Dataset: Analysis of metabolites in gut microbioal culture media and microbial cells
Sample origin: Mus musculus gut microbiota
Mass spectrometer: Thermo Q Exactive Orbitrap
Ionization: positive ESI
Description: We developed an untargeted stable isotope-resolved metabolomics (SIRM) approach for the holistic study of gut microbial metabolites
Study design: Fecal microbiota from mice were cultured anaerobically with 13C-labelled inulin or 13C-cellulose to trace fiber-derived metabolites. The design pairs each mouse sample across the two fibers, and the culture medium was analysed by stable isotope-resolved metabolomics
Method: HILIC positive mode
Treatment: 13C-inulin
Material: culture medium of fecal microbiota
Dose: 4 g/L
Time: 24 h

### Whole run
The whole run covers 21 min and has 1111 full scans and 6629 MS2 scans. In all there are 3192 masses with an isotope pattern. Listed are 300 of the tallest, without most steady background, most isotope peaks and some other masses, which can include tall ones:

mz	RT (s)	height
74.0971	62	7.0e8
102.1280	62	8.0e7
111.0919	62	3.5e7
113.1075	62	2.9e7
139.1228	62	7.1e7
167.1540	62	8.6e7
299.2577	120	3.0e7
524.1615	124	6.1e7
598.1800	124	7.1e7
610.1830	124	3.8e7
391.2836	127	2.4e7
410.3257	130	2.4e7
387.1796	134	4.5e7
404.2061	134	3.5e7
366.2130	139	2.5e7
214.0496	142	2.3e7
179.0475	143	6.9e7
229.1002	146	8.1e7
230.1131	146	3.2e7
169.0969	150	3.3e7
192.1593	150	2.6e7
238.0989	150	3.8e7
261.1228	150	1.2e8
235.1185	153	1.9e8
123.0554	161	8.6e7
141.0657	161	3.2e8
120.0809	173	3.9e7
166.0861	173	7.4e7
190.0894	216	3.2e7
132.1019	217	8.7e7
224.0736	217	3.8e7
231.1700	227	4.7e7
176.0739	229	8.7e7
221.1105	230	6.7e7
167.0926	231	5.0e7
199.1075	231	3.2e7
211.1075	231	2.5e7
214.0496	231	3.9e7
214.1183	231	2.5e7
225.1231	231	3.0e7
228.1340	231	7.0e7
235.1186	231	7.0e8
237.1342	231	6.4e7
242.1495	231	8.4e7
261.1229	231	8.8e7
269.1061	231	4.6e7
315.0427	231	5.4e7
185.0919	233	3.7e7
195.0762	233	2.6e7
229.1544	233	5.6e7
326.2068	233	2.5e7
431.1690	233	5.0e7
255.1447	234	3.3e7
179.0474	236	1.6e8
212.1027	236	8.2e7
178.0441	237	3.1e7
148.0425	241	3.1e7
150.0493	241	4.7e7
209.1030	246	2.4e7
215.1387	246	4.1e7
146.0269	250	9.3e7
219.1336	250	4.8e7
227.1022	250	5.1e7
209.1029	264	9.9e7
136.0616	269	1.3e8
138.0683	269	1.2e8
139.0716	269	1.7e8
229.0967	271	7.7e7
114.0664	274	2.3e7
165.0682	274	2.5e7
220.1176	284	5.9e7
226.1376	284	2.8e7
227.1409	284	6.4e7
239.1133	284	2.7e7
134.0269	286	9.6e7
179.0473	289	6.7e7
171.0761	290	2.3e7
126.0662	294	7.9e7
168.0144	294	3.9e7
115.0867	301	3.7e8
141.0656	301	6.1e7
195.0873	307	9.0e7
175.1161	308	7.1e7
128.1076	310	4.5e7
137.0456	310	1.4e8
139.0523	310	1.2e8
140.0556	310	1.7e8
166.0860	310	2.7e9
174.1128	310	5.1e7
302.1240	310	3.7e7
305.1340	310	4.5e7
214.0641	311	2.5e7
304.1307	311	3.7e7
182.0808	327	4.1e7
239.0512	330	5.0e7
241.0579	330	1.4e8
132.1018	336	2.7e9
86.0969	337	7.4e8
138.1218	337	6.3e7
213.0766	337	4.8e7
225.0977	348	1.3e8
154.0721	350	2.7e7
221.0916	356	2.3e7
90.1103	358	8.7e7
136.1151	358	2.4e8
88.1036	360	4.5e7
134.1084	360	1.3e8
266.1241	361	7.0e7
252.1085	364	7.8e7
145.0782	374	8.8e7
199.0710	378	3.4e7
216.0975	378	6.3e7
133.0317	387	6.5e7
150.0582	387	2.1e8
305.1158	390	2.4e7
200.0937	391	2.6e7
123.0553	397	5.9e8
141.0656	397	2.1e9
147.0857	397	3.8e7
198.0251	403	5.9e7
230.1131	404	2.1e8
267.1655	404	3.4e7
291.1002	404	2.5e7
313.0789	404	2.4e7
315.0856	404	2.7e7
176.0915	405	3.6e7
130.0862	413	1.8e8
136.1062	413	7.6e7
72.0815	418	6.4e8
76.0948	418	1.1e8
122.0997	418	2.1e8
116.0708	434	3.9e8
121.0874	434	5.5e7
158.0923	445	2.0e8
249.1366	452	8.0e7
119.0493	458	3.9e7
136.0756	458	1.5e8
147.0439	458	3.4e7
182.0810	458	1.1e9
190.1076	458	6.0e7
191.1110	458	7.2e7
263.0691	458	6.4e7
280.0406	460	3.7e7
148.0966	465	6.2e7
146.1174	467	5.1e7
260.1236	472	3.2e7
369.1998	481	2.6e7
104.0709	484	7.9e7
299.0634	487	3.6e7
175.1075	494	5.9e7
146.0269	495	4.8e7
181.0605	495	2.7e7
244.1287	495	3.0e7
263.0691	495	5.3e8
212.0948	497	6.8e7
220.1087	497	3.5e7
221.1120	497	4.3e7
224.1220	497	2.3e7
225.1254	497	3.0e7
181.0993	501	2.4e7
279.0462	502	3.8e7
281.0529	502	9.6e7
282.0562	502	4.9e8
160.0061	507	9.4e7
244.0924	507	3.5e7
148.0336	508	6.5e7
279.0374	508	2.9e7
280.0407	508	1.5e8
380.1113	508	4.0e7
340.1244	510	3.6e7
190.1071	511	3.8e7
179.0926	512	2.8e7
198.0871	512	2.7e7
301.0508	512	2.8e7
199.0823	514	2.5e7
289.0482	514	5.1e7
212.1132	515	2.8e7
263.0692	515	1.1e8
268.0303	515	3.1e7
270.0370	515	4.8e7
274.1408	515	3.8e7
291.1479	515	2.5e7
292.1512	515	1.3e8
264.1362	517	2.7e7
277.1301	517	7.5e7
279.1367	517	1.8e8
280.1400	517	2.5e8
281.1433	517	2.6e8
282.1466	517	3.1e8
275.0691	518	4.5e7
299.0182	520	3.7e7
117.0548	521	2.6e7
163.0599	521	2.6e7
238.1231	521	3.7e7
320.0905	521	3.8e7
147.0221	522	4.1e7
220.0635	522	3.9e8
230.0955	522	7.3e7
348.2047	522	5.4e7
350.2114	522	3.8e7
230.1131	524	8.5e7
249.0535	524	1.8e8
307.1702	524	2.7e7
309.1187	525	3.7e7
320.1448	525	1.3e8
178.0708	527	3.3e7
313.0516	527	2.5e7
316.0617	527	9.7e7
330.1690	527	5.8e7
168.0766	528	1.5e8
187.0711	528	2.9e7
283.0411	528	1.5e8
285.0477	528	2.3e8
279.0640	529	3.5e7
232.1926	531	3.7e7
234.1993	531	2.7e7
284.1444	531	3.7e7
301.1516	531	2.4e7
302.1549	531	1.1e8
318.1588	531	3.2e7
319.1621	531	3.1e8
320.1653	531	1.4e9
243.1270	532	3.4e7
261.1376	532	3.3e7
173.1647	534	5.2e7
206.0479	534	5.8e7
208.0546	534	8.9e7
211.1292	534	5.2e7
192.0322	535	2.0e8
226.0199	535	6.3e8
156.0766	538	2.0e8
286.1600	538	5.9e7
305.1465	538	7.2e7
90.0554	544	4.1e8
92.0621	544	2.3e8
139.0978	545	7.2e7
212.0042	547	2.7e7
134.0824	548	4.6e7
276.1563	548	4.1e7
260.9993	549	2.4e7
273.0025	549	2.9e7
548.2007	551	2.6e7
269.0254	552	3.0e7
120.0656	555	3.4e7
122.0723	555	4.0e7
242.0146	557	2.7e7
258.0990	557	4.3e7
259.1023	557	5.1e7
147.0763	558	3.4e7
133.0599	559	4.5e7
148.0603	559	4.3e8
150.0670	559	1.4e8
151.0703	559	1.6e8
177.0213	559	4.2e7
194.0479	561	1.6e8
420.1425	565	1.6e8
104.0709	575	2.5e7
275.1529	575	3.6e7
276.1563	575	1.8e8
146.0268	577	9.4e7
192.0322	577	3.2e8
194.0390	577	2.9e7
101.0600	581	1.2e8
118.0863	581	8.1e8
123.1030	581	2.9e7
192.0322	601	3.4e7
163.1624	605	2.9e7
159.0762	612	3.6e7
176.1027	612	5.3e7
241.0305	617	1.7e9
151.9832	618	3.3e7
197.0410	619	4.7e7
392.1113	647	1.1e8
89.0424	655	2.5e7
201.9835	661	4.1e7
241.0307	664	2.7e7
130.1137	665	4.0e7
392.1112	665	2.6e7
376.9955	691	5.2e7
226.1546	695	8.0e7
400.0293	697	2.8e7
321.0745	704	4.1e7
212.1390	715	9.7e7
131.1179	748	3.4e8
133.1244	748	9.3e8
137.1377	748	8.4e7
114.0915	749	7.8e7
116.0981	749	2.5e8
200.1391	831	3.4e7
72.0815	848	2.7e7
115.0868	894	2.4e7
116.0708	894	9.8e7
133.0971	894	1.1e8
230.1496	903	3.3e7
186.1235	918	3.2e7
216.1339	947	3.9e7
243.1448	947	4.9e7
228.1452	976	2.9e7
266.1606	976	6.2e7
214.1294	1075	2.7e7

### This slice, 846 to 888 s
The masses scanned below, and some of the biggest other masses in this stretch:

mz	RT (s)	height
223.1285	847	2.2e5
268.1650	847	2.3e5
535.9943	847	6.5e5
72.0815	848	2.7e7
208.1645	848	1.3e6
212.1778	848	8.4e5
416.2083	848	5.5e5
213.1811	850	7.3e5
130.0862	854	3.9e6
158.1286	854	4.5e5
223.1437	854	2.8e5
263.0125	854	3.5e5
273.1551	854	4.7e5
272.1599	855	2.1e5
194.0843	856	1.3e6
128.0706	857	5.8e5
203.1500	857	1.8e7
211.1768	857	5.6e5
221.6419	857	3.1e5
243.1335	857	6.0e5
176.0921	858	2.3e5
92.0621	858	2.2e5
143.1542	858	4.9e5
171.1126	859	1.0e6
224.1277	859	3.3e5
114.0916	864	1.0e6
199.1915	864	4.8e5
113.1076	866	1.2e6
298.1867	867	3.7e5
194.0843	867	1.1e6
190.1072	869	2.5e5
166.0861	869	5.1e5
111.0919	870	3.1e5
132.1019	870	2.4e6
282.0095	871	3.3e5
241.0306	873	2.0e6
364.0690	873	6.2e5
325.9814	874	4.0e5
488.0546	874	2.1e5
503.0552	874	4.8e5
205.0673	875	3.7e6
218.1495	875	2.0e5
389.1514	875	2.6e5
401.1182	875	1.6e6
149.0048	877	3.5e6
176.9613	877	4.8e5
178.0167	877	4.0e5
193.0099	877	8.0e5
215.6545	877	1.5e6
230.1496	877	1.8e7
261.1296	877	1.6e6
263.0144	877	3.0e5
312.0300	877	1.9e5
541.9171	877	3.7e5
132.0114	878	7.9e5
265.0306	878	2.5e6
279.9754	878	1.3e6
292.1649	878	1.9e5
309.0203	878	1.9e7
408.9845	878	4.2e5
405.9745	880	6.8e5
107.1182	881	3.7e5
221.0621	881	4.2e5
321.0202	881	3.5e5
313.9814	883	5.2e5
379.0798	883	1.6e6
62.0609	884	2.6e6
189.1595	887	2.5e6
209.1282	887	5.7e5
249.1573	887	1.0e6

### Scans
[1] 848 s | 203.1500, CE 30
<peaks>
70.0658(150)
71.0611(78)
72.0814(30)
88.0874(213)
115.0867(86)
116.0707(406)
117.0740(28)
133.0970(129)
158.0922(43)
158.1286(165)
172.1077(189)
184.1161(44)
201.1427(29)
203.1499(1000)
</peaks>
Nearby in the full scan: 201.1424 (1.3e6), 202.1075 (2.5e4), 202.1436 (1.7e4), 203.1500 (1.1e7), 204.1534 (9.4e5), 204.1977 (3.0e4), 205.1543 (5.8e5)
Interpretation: Precursor loses CH5N to 172.1077, CH3NO to 158.1286, C2H7N to 158.0922. [M+H]+ of C8H18N4O2; best candidate, uncertain: Symmetric dimethylarginine, CN=C(NC)NCCCC(N)C(=O)O. Estimated probability 0.52. Likely class: Carboxylic acids and derivatives.
Structure candidates for C8H18N4O2 [M+H]+, most likely first:
  Symmetric dimethylarginine, CN=C(NC)NCCCC(N)C(=O)O (52%)
  N,N-dimethylarginine, [H]N=C(NCCCC(N)C(=O)O)N(C)C (12%)
  not listed (36%)

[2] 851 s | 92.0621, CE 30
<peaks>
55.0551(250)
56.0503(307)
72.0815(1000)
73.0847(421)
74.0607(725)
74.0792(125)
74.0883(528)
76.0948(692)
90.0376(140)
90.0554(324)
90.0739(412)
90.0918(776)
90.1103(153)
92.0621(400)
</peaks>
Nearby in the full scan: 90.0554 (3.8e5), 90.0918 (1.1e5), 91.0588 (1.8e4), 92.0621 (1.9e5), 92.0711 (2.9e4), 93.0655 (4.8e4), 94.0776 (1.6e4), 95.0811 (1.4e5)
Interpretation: No annotation.

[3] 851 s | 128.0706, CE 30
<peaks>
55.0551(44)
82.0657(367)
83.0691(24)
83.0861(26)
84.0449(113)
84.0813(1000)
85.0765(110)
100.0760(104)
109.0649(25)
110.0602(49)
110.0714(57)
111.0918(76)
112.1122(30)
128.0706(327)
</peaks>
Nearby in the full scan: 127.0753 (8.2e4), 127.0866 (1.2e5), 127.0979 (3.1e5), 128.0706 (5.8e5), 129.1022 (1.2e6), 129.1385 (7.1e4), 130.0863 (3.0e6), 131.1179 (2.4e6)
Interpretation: Fragments: 100.0760 C5H10NO+, 84.0813 C5H10N+, 84.0449 C4H6NO+, 82.0657 C5H8N+. Composition C6H10NO2+; not identified further. Estimated probability 0.97.

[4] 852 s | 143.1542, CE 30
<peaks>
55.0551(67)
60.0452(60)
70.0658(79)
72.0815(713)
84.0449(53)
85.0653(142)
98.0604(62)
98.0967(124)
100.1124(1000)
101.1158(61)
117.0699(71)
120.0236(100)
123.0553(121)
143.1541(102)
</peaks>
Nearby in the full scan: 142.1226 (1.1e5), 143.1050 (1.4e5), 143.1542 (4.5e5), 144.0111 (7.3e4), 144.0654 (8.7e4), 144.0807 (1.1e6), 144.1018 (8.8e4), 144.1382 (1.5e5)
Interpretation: Assigned ions: 100.1124 C6H14N+, 98.0967 C6H12N+, 72.0815 C4H10N+. Composition C8H19N2+; not identified further. Estimated probability 0.99.

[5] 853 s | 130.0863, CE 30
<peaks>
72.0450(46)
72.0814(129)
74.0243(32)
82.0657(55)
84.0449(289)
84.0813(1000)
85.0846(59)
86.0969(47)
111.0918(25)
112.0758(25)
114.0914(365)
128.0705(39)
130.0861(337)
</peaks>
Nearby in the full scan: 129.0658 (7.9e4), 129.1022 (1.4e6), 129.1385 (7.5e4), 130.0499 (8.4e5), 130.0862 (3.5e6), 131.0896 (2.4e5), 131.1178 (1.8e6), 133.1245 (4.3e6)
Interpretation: Fragment formulas: 84.0813 C5H10N+, 84.0449 C4H6NO+, 82.0657 C5H8N+, 72.0814 C4H10N+. Composition C6H12NO2+; not identified further. Estimated probability 1.00. Likely class: Carboxylic acids and derivatives.

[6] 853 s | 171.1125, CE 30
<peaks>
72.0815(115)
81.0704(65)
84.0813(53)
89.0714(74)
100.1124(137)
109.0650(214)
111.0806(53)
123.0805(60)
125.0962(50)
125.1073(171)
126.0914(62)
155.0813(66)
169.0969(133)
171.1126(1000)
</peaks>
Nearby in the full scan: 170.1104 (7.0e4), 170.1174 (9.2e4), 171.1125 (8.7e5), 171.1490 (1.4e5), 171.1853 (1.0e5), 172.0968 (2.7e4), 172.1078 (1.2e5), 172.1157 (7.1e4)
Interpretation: Fragment formulas: 125.1073 C7H13N2+, 109.0650 C7H9O+. Likely formula C8H14N2O2 ([M+H]+, ion C8H15N2O2+). Estimated probability 0.85.
Structure candidates for C8H14N2O2 [M+H]+, most likely first:
  2-methyl-5-propan-2-yl-2,5-dihydropyrazine-3,6-diol, CC1N=C(O)C(C(C)C)N=C1O (16%)
  1,5-diazecane-2,6-dione, O=C1CCCCNC(=O)CCN1 (3%)
  not listed (81%)

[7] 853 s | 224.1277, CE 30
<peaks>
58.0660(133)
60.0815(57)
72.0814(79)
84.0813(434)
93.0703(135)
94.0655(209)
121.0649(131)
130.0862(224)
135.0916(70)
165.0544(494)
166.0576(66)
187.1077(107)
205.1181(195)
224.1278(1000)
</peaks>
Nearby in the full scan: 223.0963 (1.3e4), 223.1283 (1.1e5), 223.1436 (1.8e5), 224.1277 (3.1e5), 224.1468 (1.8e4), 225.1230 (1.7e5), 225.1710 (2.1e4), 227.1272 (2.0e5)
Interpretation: Assigned ions: 165.0544 C9H9O3+, 84.0813 C5H10N+. Composition C12H18NO3+; not identified further. Estimated probability 0.99.

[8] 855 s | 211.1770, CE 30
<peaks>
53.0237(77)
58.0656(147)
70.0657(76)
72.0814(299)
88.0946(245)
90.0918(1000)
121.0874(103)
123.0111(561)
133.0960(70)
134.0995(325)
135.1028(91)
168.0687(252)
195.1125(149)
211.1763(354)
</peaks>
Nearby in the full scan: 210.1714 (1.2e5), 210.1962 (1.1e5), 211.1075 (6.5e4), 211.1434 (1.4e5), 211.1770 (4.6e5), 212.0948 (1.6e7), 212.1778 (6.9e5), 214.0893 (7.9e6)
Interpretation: By mass alone: 90.0918 C4H12NO+, 72.0814 C4H10N+, 58.0656 C3H8N+.

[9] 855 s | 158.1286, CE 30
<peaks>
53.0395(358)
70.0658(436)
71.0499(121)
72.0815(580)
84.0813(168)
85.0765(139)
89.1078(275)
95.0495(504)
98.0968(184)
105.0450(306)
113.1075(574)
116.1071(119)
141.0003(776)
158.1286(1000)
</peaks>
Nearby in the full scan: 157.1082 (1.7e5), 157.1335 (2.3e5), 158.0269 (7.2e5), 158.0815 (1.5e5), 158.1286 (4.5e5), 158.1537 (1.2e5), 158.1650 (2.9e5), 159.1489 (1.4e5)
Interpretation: Appears at about the same time as scan 1, whose fragments include this mass, so it may be a piece broken off in the ion source. From this scan alone: Precursor loses CH3NO to 113.1075. Assigned product ions: 113.1075 C6H13N2+, 98.0968 C6H12N+, 89.1078 C4H13N2+, 72.0815 C4H10N+, 70.0658 C4H8N+, 53.0395 C4H5+. Tentative composition C7H16N3O+. Estimated probability 0.65. The spectrum may be mixed.

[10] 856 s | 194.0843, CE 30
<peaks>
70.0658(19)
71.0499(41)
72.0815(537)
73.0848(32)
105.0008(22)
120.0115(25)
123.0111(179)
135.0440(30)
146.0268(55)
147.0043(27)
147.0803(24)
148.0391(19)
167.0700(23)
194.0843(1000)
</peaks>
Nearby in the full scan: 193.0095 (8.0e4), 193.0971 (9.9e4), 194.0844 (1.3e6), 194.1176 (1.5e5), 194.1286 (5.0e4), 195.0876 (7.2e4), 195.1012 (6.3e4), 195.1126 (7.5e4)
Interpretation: Assigned ions: 146.0268 C5H8NO2S+, 123.0111 C3H7O3S+, 72.0815 C4H10N+. Composition C7H16NO3S+; not identified further. Estimated probability 0.95. Likely class: Organic sulfonic acids and derivatives.
Structure candidates, most likely first:
  C=C[N+](C)(C)CCCS(=O)(=O)O as [M]+ (in silico) (15%)
  3-[2-hydroxypropyl(methyl)amino]propane-1-sulfonic acid, CC(O)CN(C)CCCS(=O)(=O)O as [M+H-H2O]+ (8%)
  C[N+](C)(CCO)CCCS(=O)(=O)[O-] as [M+H-H2O]+ (6%)
  not listed (71%)

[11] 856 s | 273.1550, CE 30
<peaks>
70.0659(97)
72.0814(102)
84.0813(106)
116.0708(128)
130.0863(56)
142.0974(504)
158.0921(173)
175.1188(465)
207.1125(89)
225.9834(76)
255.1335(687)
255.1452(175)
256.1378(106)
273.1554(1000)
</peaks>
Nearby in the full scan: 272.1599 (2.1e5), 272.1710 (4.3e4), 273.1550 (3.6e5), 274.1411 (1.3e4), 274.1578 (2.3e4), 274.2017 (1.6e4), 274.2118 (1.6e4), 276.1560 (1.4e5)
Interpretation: Precursor loses H2O to 255.1452. By mass alone: 158.0921 C6H12N3O2+, 142.0974 C6H12N3O+, 116.0708 C5H10NO2+, 84.0813 C5H10N+, 72.0814 C4H10N+. Often a marker: 84.0813 (lysine or pipecolate immonium); isomers are possible.

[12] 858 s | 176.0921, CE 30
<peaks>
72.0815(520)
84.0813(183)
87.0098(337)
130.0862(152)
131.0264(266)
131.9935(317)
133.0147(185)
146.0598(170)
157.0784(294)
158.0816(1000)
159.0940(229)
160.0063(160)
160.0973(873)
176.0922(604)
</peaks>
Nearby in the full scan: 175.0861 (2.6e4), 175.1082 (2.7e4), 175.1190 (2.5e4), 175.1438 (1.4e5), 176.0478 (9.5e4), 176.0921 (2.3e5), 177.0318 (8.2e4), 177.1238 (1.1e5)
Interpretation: Precursor loses H2O to 158.0816, CH2O2 to 130.0862. Fragments: 158.0816 C7H12NO3+, 130.0862 C6H12NO2+, 84.0813 C5H10N+, 72.0815 C4H10N+. Likely formula C7H13NO4 ([M+H]+, ion C7H14NO4+).

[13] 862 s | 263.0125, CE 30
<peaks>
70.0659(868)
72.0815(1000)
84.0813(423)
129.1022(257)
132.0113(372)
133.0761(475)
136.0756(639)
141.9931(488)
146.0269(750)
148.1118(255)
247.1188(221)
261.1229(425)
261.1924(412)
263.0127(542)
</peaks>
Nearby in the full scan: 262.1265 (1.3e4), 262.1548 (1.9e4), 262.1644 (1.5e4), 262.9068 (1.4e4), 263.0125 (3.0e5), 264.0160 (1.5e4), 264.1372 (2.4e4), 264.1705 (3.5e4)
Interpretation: [M+Na]+ of C6H12N2O4S2; a weak lead is Cystine, NC(CSSCC(N)C(=O)O)C(=O)O or something close to it. Estimated probability 0.69. Likely class: Carboxylic acids and derivatives. Another ion of the same compound would help confirm this.

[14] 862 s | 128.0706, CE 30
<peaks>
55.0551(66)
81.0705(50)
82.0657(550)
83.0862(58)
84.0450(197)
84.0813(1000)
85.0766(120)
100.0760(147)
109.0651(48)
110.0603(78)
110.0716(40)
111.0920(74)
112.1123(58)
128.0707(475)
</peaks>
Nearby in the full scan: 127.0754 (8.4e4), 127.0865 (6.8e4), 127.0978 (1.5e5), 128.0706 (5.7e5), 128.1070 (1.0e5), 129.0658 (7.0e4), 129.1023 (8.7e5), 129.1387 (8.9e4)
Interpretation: Assigned ions: 100.0760 C5H10NO+, 84.0813 C5H10N+, 84.0450 C4H6NO+, 82.0657 C5H8N+. Composition C6H10NO2+; not identified further. Estimated probability 0.97.

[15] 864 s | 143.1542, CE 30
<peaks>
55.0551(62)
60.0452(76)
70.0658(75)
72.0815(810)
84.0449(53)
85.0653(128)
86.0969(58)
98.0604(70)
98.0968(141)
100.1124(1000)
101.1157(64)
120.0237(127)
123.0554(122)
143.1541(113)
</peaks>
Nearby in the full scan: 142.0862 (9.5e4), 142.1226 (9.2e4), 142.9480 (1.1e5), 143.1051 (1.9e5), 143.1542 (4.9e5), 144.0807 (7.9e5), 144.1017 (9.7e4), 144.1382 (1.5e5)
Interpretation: Fragments: 100.1124 C6H14N+, 98.0968 C6H12N+, 72.0815 C4H10N+, 70.0658 C4H8N+. Composition C8H19N2+; not identified further. Estimated probability 0.99.

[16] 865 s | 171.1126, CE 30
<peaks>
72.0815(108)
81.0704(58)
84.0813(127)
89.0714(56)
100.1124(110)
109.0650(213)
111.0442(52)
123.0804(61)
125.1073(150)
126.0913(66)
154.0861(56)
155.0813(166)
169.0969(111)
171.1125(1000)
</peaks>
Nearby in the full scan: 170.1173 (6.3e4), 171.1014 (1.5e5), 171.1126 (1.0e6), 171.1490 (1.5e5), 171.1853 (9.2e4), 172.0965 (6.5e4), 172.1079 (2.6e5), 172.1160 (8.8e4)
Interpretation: Peaks explained: 155.0813 C7H11N2O2+, 125.1073 C7H13N2+, 109.0650 C7H9O+, 100.1124 C6H14N+, 84.0813 C5H10N+, 72.0815 C4H10N+. Composition C8H15N2O2+; not identified further. Estimated probability 0.99.

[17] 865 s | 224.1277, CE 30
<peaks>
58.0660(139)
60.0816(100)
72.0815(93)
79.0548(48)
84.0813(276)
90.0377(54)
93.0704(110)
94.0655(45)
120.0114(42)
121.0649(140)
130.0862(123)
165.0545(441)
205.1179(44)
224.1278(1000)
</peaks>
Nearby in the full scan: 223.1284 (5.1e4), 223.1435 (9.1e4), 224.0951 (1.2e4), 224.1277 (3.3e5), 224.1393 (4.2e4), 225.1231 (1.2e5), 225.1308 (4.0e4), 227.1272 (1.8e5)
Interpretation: Peaks explained: 165.0545 C9H9O3+, 84.0813 C5H10N+. Composition C12H18NO3+; not identified further. Estimated probability 0.99.

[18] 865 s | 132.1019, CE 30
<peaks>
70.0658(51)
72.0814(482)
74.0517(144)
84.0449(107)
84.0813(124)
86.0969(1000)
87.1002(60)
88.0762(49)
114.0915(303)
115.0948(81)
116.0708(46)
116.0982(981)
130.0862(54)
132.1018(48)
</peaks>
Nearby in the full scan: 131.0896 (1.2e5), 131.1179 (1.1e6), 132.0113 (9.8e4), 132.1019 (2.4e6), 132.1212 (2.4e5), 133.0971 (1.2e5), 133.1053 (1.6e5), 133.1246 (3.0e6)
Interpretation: Assigned ions: 114.0915 C6H12NO+, 86.0969 C5H12N+, 72.0814 C4H10N+. Likely formula C6H13NO2 ([M+H]+, ion C6H14NO2+). Estimated probability 0.95.

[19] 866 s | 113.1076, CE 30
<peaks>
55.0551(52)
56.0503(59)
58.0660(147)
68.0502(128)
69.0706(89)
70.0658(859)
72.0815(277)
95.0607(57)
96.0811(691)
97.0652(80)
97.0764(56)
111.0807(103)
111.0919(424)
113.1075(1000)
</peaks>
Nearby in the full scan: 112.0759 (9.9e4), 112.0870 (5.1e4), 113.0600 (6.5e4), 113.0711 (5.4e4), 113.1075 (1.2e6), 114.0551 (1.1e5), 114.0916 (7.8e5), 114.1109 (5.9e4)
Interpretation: Peaks explained: 96.0811 C6H10N+, 72.0815 C4H10N+, 70.0658 C4H8N+, 69.0706 C5H9+, 68.0502 C4H6N+, 58.0660 C3H8N+. Composition C6H13N2+; not identified further. Estimated probability 0.98.

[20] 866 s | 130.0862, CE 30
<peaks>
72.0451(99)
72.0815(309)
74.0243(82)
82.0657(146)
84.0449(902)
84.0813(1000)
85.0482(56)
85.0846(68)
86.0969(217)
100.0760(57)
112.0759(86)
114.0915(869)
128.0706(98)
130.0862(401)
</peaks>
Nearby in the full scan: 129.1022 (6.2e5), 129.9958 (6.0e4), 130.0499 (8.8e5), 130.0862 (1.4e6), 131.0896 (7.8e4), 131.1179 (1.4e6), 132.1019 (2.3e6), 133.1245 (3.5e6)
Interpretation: Peaks explained: 86.0969 C5H12N+, 84.0813 C5H10N+, 84.0449 C4H6NO+, 72.0815 C4H10N+. Composition C6H12NO2+; not identified further. Estimated probability 1.00.

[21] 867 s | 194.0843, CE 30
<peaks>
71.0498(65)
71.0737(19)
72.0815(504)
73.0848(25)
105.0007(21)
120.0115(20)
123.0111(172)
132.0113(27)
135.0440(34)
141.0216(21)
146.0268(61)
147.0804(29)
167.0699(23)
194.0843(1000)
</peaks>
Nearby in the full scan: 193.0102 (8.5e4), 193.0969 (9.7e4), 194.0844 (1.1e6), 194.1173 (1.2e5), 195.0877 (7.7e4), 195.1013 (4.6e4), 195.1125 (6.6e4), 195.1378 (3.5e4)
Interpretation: Peaks explained: 146.0268 C5H8NO2S+, 123.0111 C3H7O3S+, 72.0815 C4H10N+, 71.0498 C4H7O+. Composition C7H16NO3S+; not identified further. Estimated probability 0.95. Likely class: Organic sulfonic acids and derivatives.
Structure candidates, most likely first:
  C=C[N+](C)(C)CCCS(=O)(=O)O as [M]+ (in silico) (15%)
  3-[2-hydroxypropyl(methyl)amino]propane-1-sulfonic acid, CC(O)CN(C)CCCS(=O)(=O)O as [M+H-H2O]+ (8%)
  C[N+](C)(CCO)CCCS(=O)(=O)[O-] as [M+H-H2O]+ (6%)
  not listed (71%)

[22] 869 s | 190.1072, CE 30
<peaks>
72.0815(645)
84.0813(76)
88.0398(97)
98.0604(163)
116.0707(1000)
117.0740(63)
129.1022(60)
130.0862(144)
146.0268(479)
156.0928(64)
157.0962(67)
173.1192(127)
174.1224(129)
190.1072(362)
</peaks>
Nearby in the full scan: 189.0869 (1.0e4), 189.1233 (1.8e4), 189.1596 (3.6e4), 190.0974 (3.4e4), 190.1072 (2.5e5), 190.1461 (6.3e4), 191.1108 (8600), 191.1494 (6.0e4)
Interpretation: Assigned ions: 130.0862 C6H12NO2+, 116.0707 C5H10NO2+, 98.0604 C5H8NO+, 88.0398 C3H6NO2+, 84.0813 C5H10N+, 72.0815 C4H10N+. Composition C8H16NO4+; not identified further. Estimated probability 1.00. Likely class: Carboxylic acids and derivatives.

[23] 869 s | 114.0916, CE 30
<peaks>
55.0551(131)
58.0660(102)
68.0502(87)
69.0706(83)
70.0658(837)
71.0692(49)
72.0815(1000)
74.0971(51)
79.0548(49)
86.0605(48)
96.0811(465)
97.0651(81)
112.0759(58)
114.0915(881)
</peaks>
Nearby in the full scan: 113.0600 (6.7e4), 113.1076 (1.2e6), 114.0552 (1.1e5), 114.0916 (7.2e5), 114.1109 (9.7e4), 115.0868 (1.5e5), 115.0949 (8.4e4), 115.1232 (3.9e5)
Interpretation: Fragment formulas: 72.0815 C4H10N+, 70.0658 C4H8N+. Composition C6H12NO+; not identified further. Estimated probability 1.00.

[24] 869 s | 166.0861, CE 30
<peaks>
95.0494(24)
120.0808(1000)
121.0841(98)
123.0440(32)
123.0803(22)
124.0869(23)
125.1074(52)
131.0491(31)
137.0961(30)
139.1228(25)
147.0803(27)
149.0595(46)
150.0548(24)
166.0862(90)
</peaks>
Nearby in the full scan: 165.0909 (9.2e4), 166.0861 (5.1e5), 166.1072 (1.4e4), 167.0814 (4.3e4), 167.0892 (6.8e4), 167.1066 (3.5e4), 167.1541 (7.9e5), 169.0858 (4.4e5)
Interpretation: Peaks explained: 149.0595 C9H9O2+, 120.0808 C8H10N+. Best structure, with high confidence: Phenylalanine, NC(Cc1ccccc1)C(=O)O (C9H11NO2, [M+H]+). Estimated probability 0.90. Likely class: Carboxylic acids and derivatives.
Structure candidates for C9H11NO2 [M+H]+, most likely first:
  Phenylalanine, NC(Cc1ccccc1)C(=O)O (90%)
  not listed (10%)

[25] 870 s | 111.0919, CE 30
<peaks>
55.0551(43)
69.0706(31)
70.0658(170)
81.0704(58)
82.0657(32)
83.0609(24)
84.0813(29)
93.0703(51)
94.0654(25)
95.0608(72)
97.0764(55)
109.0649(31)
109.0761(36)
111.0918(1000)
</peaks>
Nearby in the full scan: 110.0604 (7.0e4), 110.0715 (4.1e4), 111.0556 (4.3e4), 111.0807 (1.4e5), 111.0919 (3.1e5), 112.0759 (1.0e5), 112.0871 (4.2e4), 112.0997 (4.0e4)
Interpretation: Composition C6H11N2+; not identified further. Estimated probability 1.00.

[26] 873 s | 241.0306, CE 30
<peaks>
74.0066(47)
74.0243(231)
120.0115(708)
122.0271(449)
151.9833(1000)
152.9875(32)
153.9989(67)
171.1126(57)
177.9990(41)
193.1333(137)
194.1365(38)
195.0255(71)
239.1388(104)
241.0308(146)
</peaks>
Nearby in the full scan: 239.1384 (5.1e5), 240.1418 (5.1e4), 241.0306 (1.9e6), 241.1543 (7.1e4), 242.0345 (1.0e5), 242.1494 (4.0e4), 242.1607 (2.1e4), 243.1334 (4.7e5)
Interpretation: Fragments: 151.9833 C3H6NO2S2+, 120.0115 C3H6NO2S+. Level 2: Cystine | C6H12N2O4S2 | [M+H]+ | NC(CSSCC(N)C(=O)O)C(=O)O Isomers are not excluded. Class: Organic acids and derivatives > Carboxylic acids and derivatives.

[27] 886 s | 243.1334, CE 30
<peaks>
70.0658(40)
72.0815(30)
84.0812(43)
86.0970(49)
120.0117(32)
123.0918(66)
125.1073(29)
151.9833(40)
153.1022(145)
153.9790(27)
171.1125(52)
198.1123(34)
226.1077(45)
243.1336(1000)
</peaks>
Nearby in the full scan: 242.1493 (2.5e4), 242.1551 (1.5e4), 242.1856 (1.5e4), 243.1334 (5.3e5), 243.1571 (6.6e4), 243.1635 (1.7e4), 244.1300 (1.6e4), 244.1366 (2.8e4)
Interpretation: Composition C11H19N2O4+; not identified further. Estimated probability 0.93.

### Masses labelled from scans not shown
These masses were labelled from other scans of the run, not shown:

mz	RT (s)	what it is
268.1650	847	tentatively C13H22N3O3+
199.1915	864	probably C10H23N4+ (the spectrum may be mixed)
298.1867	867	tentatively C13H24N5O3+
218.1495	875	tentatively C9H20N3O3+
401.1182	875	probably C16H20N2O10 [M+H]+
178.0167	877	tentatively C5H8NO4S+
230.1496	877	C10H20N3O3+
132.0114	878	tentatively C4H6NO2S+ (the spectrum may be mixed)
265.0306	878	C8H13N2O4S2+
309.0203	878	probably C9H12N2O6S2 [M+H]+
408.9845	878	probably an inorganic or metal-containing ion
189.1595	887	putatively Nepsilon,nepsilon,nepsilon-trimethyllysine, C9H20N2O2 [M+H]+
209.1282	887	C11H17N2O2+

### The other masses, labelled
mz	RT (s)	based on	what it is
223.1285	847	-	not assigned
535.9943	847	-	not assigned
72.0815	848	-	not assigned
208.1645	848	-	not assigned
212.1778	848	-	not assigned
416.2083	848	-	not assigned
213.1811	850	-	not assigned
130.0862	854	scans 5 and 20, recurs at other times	C6H12NO2+ (perhaps background, or a peak's tail)
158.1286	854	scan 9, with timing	C7H16N3O+, probably an in-source fragment of the molecule that gives 203.1500 (tentatively Symmetric dimethylarginine)
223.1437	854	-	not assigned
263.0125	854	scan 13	tentatively Cystine or an isomer, C6H12N2O4S2 [M+Na]+
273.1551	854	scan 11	not assigned
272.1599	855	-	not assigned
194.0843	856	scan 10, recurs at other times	C7H16NO3S+ (perhaps background, or a peak's tail)
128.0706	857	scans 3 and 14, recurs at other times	C6H10NO2+ (perhaps background, or a peak's tail)
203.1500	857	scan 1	tentatively Symmetric dimethylarginine, C8H18N4O2 [M+H]+
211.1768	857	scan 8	not assigned
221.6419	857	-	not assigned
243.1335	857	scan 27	C11H19N2O4+
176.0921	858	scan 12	probably C7H13NO4 [M+H]+
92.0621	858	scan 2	not assigned
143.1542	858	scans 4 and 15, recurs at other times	C8H19N2+ (perhaps background, or a peak's tail)
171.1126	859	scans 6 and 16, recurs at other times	probably C8H14N2O2 [M+H]+ (perhaps background, or a peak's tail)
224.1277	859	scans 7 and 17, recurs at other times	C12H18NO3+ (perhaps background, or a peak's tail)
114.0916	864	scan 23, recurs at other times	C6H12NO+ (perhaps background, or a peak's tail)
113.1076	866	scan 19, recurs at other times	C6H13N2+ (perhaps background, or a peak's tail)
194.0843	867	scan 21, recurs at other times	C7H16NO3S+ (perhaps background, or a peak's tail)
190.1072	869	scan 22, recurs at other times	C8H16NO4+ (perhaps background, or a peak's tail)
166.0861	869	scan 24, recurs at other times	Phenylalanine, C9H11NO2 [M+H]+ (perhaps background, or a peak's tail)
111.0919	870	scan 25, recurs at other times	C6H11N2+ (perhaps background, or a peak's tail)
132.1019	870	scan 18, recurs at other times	probably C6H13NO2 [M+H]+ (perhaps background, or a peak's tail)
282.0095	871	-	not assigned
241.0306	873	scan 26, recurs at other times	putatively Cystine, C6H12N2O4S2 [M+H]+ (perhaps background, or a peak's tail)
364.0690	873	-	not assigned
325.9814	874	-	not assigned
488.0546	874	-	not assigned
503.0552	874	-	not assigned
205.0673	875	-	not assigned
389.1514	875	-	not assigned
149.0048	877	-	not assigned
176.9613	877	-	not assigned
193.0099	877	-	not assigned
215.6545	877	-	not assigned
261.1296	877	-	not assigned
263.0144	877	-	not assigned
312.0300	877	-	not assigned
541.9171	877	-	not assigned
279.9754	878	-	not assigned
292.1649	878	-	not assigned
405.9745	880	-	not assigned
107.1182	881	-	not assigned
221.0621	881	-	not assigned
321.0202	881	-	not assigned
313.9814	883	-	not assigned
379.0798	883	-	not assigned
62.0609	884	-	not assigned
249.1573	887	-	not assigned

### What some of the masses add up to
- At 857 s, 2 masses probably come from one molecule, tentatively Symmetric dimethylarginine (C8H18N4O2): 203.1500 [M+H]+ and 158.1286 fragment.